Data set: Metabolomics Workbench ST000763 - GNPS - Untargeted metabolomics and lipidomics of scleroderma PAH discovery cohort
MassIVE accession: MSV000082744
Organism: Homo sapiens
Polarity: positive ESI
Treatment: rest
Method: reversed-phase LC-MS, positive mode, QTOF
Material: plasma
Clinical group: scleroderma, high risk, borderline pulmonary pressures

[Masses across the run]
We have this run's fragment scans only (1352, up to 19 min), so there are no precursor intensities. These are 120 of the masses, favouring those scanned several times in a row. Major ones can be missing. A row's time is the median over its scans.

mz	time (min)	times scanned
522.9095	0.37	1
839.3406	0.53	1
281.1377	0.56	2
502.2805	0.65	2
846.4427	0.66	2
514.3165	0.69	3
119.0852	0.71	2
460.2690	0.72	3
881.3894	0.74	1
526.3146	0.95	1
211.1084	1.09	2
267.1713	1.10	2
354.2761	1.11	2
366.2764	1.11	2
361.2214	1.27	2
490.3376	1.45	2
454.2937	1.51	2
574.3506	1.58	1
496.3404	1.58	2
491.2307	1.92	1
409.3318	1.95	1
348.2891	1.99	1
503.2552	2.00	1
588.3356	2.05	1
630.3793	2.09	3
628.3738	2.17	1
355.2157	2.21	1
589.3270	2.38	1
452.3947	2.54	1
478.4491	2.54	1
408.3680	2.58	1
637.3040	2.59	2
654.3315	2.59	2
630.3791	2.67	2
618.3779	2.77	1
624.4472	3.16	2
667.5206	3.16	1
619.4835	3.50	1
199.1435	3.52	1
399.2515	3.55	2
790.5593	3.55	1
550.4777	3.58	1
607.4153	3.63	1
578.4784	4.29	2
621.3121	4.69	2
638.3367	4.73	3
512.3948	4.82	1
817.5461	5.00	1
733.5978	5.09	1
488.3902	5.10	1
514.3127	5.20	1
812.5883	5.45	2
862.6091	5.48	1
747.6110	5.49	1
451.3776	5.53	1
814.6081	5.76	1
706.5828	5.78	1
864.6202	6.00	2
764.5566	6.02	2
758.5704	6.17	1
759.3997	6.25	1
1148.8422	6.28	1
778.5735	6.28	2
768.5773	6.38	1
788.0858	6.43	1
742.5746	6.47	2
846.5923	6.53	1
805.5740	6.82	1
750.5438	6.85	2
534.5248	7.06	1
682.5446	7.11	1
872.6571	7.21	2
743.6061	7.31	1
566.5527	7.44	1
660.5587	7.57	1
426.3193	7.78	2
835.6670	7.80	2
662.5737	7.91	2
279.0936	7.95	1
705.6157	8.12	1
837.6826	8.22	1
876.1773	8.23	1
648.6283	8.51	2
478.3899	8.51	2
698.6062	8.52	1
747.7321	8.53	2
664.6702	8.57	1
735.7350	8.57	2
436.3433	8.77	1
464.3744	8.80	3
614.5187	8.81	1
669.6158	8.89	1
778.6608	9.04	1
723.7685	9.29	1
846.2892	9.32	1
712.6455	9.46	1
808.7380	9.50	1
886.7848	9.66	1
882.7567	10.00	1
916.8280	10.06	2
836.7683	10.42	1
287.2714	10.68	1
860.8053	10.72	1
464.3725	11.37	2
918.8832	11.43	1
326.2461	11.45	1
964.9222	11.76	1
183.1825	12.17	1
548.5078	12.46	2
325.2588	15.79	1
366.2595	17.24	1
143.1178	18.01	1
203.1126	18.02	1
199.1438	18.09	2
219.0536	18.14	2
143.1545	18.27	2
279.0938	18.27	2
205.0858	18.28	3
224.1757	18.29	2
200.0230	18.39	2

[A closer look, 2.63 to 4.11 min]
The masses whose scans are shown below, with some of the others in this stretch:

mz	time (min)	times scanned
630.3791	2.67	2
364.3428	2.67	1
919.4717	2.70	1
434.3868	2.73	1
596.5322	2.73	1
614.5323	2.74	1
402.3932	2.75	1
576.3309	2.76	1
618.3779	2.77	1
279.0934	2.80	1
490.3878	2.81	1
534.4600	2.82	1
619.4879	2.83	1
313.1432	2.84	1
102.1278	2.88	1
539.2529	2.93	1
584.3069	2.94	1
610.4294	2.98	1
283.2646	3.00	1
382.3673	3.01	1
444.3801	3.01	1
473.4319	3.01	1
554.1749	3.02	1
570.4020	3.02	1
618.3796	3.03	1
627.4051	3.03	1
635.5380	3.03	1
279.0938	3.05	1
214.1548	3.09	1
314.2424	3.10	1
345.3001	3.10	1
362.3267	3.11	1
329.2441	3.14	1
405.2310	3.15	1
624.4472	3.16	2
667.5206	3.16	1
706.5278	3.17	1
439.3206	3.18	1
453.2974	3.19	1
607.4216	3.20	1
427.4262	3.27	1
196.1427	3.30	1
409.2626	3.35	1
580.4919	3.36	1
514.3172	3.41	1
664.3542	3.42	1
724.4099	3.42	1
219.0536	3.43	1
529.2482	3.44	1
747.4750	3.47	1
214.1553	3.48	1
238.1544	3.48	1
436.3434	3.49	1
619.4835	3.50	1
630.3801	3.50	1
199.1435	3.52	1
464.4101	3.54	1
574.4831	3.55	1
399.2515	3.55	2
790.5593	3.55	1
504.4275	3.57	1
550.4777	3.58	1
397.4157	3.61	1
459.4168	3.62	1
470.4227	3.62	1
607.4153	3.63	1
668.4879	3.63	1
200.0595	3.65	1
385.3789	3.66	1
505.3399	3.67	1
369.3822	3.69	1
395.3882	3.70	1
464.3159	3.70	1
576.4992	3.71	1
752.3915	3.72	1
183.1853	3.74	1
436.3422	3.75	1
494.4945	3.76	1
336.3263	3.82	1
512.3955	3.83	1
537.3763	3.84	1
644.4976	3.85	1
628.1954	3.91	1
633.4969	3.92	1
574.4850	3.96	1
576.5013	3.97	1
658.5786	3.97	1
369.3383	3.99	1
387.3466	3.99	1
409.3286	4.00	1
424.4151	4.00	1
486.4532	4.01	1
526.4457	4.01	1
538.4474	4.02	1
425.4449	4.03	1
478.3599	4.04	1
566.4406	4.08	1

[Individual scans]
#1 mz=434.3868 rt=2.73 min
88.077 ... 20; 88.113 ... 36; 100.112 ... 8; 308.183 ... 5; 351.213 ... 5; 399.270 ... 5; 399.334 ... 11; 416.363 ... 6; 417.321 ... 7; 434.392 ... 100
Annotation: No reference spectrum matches. No formula scored well. Small ions: 100.112 C6H14N+, 88.113 C5H14N+.

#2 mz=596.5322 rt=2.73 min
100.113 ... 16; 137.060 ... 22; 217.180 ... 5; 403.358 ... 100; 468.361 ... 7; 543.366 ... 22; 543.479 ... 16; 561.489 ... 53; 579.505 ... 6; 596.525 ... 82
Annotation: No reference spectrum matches. Tentative formulas, best first: C35H70N3O4+ 0.17. Small ions: 100.113 C6H14N+.

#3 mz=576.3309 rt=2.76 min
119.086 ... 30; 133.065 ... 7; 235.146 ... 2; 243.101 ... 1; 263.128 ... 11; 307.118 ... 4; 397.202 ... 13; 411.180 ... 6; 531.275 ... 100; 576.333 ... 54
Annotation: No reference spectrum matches. Tentative formulas, best first: C28H51NO9P+ 0.34; C35H46NO6+ 0.15. Precursor loses C2H7N to 531.275. Small ions: 119.086 C9H11+.

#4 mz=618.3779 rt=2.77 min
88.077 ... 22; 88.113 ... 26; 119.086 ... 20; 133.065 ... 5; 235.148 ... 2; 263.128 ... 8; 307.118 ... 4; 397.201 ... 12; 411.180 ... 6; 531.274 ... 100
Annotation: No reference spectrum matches. Tentative formulas, best first: C31H57NO9P+ 0.23. Small ions: 119.086 C9H11+, 88.113 C5H14N+, 88.077 C4H10NO+.

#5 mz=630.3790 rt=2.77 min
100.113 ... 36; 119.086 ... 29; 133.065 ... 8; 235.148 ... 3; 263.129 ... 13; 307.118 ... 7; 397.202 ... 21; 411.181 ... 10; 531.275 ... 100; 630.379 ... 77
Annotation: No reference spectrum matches. Tentative formulas, best first: C39H52NO6+ 0.18. Small ions: 119.086 C9H11+, 100.113 C6H14N+.

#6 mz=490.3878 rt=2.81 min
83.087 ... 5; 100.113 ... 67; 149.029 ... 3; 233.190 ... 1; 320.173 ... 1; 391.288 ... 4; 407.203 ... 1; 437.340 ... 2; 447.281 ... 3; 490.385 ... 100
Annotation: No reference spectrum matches. Tentative formulas, best first: C30H52NO4+ 0.42. Small ions: 100.113 C6H14N+.

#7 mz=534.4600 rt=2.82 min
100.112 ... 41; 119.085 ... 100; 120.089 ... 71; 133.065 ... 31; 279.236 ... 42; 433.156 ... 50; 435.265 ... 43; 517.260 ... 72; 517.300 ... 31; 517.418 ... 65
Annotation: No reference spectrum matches. No formula scored well. Small ions: 119.085 C9H11+, 100.112 C6H14N+.

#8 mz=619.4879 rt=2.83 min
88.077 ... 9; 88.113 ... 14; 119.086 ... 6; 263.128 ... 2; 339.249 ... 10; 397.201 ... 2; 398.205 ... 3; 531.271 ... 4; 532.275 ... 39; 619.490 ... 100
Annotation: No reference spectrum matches. No formula scored well. Small ions: 119.086 C9H11+, 88.113 C5H14N+, 88.077 C4H10NO+.

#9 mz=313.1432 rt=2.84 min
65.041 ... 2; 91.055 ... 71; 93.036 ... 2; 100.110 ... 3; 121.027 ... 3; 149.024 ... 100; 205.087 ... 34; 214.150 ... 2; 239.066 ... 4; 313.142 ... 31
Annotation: [M+H]+ of C19H20O4; probably Benzyl butyl phthalate, CCCCOC(=O)c1ccccc1C(=O)OCc1ccccc1 or a near isomer. Estimated probability 0.81. Likely class: Benzene and substituted derivatives.
Ranked candidates for C19H20O4 [M+H]+: Benzyl butyl phthalate, CCCCOC(=O)c1ccccc1C(=O)OCc1ccccc1: 45%; none of these: 55%
Assigned peaks: 313.142 = precursor; 205.087 = C12H13O3+ loss of C7H8O; 149.024 = C8H5O3+ loss of C11H16O; 91.055 = C7H7+

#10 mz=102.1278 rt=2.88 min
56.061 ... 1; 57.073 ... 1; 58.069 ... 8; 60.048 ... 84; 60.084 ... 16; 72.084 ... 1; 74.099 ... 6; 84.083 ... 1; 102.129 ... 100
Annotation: Tentative composition C6H16N+.

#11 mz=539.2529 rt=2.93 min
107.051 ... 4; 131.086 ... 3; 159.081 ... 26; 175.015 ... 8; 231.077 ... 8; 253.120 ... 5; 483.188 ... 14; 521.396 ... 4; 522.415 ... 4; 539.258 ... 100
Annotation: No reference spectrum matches. No formula scored well. Precursor loses C4H8 to 483.188. Small ions: 131.086 C10H11+.

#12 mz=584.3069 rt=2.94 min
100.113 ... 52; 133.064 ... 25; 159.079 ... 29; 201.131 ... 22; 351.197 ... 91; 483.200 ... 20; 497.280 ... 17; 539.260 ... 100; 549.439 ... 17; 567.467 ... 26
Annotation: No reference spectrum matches. No formula scored well. Small ions: 100.113 C6H14N+.

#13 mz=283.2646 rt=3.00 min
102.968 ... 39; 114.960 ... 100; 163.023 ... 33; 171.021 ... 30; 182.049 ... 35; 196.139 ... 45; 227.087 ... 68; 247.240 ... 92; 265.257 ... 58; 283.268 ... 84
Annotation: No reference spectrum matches. No formula scored well.

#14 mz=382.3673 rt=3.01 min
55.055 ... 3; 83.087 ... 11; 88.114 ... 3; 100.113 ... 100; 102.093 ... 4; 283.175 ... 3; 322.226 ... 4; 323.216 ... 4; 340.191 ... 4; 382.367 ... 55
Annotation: Tentative composition C24H48NO2+. A better scan would help confirm this. Estimated probability 0.73.
Assigned peaks: 382.367 = precursor; 100.113 = C6H14N+

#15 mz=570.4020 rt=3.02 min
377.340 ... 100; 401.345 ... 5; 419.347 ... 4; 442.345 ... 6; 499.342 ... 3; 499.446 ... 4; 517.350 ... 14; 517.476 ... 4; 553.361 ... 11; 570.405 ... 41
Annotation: [M+NH4]+ of C31H52O8; a weak lead is CCCCCCCCCCCCCCCCCCCc1cc(O)cc(OC2OC(C(=O)O)C(O)C(O)C2O)c1 or something close to it. Estimated probability 0.69.
Assigned peaks: 570.405 = precursor; 517.350 = C31H49O6+ loss of 2 H2O + NH3; 377.340 = C25H45O2+ loss of C6H11NO6

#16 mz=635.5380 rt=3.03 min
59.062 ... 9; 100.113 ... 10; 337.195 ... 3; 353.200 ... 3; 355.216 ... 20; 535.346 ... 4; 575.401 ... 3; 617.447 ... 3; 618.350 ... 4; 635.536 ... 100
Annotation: Tentative composition C38H71N2O5+. Another ion of the same compound would help confirm this.

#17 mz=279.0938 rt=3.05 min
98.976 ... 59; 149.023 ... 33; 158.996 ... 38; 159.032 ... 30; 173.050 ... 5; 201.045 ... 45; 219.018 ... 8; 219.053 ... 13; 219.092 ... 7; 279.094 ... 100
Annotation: Composition C18H16OP+; not identified further. Much of the strong signal is not assigned to this ion.

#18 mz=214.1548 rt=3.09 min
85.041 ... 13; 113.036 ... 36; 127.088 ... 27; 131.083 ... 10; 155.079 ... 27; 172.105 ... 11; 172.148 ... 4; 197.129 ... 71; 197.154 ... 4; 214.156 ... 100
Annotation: Likely formula C10H19N3O2 ([M+H]+, ion C10H20N3O2+). A better scan would help confirm this. Estimated probability 0.76.
Assigned peaks: 214.156 = precursor; 197.129 = C10H17N2O2+ loss of NH3; 113.036 = C4H5N2O2+ loss of C6H15N

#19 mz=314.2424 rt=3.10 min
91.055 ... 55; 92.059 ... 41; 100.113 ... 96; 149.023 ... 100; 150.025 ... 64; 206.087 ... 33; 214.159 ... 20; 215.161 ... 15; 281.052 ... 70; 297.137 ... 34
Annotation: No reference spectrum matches. No formula scored well. Small ions: 100.113 C6H14N+, 91.055 C7H7+. Commonly read as 91.055 (benzyl or tropylium), though other structures fit.

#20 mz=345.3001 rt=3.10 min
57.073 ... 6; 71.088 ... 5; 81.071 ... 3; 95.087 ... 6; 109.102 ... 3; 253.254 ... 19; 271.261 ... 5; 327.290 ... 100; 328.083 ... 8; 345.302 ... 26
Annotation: Tentatively the lipid MG 17:0 (C20H40O4, [M+H]+). A better scan would help confirm this. Estimated probability 0.50.
Assigned peaks: 345.302 = precursor; 327.290 = C20H39O3+ loss of H2O; 253.254 = C17H33O+ loss of C3H8O3

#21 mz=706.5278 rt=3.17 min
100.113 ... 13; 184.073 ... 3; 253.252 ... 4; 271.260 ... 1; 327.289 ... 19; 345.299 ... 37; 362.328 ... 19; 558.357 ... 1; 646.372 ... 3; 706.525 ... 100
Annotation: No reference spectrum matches. Tentative formulas, best first: C41H72NO8+ 0.47. Small ions: 100.113 C6H14N+.

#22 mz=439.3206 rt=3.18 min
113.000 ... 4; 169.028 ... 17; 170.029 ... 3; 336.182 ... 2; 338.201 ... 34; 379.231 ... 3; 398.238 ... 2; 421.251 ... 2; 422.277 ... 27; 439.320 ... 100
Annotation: Tentative composition C22H48O6P+.

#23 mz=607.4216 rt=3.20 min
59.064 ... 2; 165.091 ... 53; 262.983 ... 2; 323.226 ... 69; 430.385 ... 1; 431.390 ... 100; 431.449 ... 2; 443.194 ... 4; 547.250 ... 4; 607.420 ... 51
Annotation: Tentative composition C35H59O8+. Another ion of the same compound would help confirm this. Estimated probability 0.56.
Assigned peaks: 607.420 = precursor; 431.390 = C29H51O2+ loss of C6H8O6; 165.091 = C10H13O2+

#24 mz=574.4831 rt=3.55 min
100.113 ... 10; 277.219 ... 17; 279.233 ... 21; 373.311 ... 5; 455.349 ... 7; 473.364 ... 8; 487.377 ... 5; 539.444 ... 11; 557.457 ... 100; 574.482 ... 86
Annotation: Composition C36H64NO4+; not identified further. Estimated probability 0.99.
Assigned peaks: 574.482 = precursor; 557.457 = C36H61O4+ loss of NH3; 539.444 = C36H59O3+ loss of H2O + NH3; 487.377 = C31H51O4+ loss of C5H13N; 473.364 = C30H49O4+ loss of C6H15N; 373.311 = C25H41O2+; 279.233 = C18H31O2+

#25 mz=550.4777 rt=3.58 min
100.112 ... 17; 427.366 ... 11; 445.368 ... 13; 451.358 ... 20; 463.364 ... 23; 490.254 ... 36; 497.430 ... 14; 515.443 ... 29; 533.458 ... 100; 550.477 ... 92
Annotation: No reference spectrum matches. No formula scored well. Precursor loses H2O + NH3 to 515.443. Small ions: 100.112 C6H14N+.

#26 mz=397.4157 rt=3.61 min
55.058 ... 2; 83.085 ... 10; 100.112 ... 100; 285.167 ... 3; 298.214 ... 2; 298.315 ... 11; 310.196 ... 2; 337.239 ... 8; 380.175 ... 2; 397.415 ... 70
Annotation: Composition C25H53N2O+; not identified further. Estimated probability 0.94.
Ranked candidates for C25H52N2O [M+H]+: CCCCCCCCCCCCCCCCCCC(=O)NCCCCCCN (in silico): 14%; none of these: 86%
Assigned peaks: 397.415 = precursor; 100.112 = C6H14N+; 83.085 = C6H11+

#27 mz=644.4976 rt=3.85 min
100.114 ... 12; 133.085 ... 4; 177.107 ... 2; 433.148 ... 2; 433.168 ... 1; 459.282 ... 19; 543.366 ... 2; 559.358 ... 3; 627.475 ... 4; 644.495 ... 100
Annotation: Composition C32H70NO11+; not identified further. A better scan would help confirm this.

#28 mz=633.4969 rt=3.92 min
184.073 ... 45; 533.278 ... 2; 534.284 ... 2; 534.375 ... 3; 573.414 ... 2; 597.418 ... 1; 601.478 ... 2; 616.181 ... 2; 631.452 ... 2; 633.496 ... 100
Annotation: SM 29:1;O2, C34H69N2O6P, [M+H]+; sphingomyelin by its class-specific fragments.
Assigned peaks: 633.496 = precursor; 184.073 = C5H15NO4P+

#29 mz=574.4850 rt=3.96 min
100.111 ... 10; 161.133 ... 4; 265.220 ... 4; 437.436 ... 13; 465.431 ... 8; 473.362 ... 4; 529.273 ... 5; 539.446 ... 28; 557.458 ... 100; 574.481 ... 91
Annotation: Tentative composition C36H64NO4+. A better scan would help confirm this. Estimated probability 0.90.
Assigned peaks: 574.481 = precursor; 557.458 = C36H61O4+ loss of NH3; 539.446 = C36H59O3+ loss of H2O + NH3; 473.362 = C30H49O4+ loss of C6H15N; 465.431 = C30H57O3+ loss of C6H7NO; 437.436 = C29H57O2+ loss of C7H7NO2; 161.133 = C12H17+

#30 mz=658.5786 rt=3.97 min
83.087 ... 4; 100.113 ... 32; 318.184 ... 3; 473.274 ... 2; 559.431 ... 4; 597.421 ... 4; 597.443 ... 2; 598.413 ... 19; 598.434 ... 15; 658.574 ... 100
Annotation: Tentative composition C42H76NO4+. A better scan would help confirm this.

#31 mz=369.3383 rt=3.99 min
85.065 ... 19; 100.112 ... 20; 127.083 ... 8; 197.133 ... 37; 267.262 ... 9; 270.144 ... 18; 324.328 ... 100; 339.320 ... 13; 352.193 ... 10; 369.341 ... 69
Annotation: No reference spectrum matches. No formula scored well. Small ions: 100.112 C6H14N+, 85.065 C5H9O+.

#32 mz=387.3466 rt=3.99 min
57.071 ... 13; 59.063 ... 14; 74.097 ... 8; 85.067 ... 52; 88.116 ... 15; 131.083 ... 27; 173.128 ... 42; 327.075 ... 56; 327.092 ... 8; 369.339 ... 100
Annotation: Likely formula C23H46O4 ([M+H]+, ion C23H47O4+).

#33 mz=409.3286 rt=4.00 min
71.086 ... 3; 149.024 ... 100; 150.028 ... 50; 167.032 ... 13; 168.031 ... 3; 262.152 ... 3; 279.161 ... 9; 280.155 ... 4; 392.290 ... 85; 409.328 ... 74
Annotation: Comes out with scan 32, and the two masses fit one molecule, C23H46O4, as [M+H]+ there and [M+Na]+ here. That would make the ion C23H46NaO4+.

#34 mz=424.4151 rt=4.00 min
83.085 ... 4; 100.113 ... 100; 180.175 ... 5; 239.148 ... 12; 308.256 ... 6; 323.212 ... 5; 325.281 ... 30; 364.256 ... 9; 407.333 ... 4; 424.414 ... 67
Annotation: Tentative composition C27H54NO2+. Estimated probability 0.54.
Assigned peaks: 424.414 = precursor; 180.175 = C12H22N+; 100.113 = C6H14N+; 83.085 = C6H11+

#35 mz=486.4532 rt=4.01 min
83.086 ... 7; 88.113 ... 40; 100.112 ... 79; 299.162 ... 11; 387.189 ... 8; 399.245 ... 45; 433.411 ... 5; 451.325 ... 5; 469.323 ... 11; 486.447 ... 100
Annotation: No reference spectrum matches. No formula scored well. Small ions: 100.112 C6H14N+, 88.113 C5H14N+, 83.086 C6H11+.

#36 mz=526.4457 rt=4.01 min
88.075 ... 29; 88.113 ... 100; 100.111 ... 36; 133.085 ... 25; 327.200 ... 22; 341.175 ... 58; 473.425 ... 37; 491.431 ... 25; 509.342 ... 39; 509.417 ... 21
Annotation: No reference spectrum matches. No formula scored well. Precursor loses NH3 to 509.417. Small ions: 100.111 C6H14N+, 88.113 C5H14N+, 88.075 C4H10NO+.

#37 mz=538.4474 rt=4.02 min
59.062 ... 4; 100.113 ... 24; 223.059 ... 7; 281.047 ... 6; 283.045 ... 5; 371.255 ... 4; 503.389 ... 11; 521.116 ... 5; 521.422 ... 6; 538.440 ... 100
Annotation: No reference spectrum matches. No formula scored well. Precursor loses NH3 to 521.422. Small ions: 100.113 C6H14N+.

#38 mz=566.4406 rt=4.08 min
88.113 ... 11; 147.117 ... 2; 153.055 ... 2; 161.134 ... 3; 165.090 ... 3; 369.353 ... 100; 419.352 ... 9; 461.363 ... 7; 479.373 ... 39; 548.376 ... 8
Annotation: Likely formula C33H56O6 ([M+NH4]+, ion C33H60NO6+). Estimated probability 0.87. Likely class: Steroids and steroid derivatives.
Ranked candidates for C33H56O6 [M+NH4]+: cholesteryl galactoside, CC(C)CCCC(C)C1CCC2C3CC=C4CC(OC5OC(CO)C(O)C(O)C5O)CCC4(C)C3CCC12C: 44%; CC(C)CCCC(C)C1CCC2C3CC=C4CC(OC5C(O)OC(CO)C(O)C5O)CCC4(C)C3CCC12C: 9%; CCC(C)CCC(C)C1CCC2C3CC=C4CC(OC5OC(CO)C(O)C(O)C5O)CCC4(C)C3CCC12C: 5%; none of these: 42%
Assigned peaks: 479.373 = C29H51O5+ loss of C4H9NO; 461.363 = C29H49O4+ loss of C4H11NO2; 419.352 = C27H47O3+ loss of C6H13NO3; 369.353 = C27H45+ loss of C6H15NO6

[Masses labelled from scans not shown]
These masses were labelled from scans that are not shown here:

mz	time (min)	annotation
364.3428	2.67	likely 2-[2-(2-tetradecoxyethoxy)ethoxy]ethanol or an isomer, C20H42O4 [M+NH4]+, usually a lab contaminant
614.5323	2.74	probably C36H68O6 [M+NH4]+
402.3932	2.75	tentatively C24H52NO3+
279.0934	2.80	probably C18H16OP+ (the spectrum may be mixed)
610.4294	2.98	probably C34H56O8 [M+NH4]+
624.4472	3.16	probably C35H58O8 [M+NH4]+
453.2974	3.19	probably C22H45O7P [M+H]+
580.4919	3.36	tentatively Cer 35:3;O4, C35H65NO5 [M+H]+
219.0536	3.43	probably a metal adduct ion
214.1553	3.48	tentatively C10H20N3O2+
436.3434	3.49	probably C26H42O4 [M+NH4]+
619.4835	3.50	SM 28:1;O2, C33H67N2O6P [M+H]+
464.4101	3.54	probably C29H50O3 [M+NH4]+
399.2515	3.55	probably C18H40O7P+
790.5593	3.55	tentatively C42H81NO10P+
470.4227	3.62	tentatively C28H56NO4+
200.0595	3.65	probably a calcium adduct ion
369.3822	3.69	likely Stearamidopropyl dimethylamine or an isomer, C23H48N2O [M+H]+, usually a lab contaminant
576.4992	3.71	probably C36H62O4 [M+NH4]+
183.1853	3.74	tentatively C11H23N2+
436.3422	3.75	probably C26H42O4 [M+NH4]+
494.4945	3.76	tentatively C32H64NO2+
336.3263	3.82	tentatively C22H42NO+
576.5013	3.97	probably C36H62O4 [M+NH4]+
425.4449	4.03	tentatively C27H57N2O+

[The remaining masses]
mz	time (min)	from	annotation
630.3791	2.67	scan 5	unknown
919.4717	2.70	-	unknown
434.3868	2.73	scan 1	unknown
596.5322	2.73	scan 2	unknown
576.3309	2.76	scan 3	unknown
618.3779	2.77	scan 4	unknown
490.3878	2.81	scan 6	unknown
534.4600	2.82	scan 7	unknown
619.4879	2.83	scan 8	unknown
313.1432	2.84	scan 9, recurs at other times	likely Benzyl butyl phthalate or an isomer, C19H20O4 [M+H]+, usually a lab contaminant (perhaps background, or a peak's tail)
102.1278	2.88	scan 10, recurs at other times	tentatively C6H16N+ (perhaps background, or a peak's tail)
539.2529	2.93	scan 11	unknown
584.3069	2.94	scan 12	unknown
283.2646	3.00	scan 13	unknown
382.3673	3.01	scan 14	tentatively C24H48NO2+
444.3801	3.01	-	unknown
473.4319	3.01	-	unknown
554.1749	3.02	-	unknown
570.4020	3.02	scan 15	tentatively CCCCCCCCCCCCCCCCCCCc1cc(O)cc(OC2OC(C(=O)O)C(O)C(O)C2O)c1 or an isomer, C31H52O8 [M+NH4]+
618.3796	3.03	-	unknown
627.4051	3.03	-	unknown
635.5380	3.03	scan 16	tentatively C38H71N2O5+
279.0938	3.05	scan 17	probably C18H16OP+ (the spectrum may be mixed)
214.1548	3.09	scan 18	probably C10H19N3O2 [M+H]+
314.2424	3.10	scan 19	unknown
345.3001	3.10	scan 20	tentatively MG 17:0, C20H40O4 [M+H]+
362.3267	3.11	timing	probably [M+NH4]+ of the molecule that gives 345.3001 (tentatively MG 17:0)
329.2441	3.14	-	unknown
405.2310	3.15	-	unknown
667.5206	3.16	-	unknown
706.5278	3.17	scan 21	unknown
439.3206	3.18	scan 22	tentatively C22H48O6P+
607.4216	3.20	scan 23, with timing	probably [M+H]+ of the molecule that gives 624.4472 (C35H58O8)
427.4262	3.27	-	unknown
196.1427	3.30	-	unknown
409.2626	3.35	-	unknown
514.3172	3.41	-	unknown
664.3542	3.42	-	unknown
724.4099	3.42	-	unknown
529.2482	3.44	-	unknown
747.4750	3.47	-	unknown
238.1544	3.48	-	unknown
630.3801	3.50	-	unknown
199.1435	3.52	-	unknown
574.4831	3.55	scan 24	C36H64NO4+
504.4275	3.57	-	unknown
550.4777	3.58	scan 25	unknown
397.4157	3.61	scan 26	C25H53N2O+
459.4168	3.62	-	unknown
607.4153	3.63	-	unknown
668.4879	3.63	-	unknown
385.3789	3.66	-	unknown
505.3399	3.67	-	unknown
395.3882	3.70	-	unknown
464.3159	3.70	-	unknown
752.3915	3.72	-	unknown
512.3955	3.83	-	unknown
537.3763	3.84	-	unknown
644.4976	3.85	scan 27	probably C32H70NO11+
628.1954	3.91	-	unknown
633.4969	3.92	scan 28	SM 29:1;O2, C34H69N2O6P [M+H]+
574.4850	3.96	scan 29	tentatively C36H64NO4+
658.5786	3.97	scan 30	tentatively C42H76NO4+
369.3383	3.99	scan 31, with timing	probably [M+H-H2O]+ of the molecule that gives 387.3466 (C23H46O4)
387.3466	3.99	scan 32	probably C23H46O4 [M+H]+
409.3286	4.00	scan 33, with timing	probably [M+Na]+ of the molecule that gives 387.3466 (C23H46O4)
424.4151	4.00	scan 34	tentatively C27H54NO2+
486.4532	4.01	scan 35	unknown
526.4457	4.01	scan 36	unknown
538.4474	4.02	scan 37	unknown
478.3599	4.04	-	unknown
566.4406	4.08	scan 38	probably C33H56O6 [M+NH4]+

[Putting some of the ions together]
- At 3.10 min, 2 masses probably come from one molecule, tentatively MG 17:0 (C20H40O4): 345.3001 [M+H]+ and 362.3267 [M+NH4]+.
- At 3.16 min, 2 masses probably come from one molecule, C35H58O8: 624.4472 [M+NH4]+ and 607.4216 [M+H]+.
- At 3.99 min, 3 masses probably come from one molecule, C23H46O4: 387.3466 [M+H]+, 409.3286 [M+Na]+ and 369.3383 [M+H-H2O]+.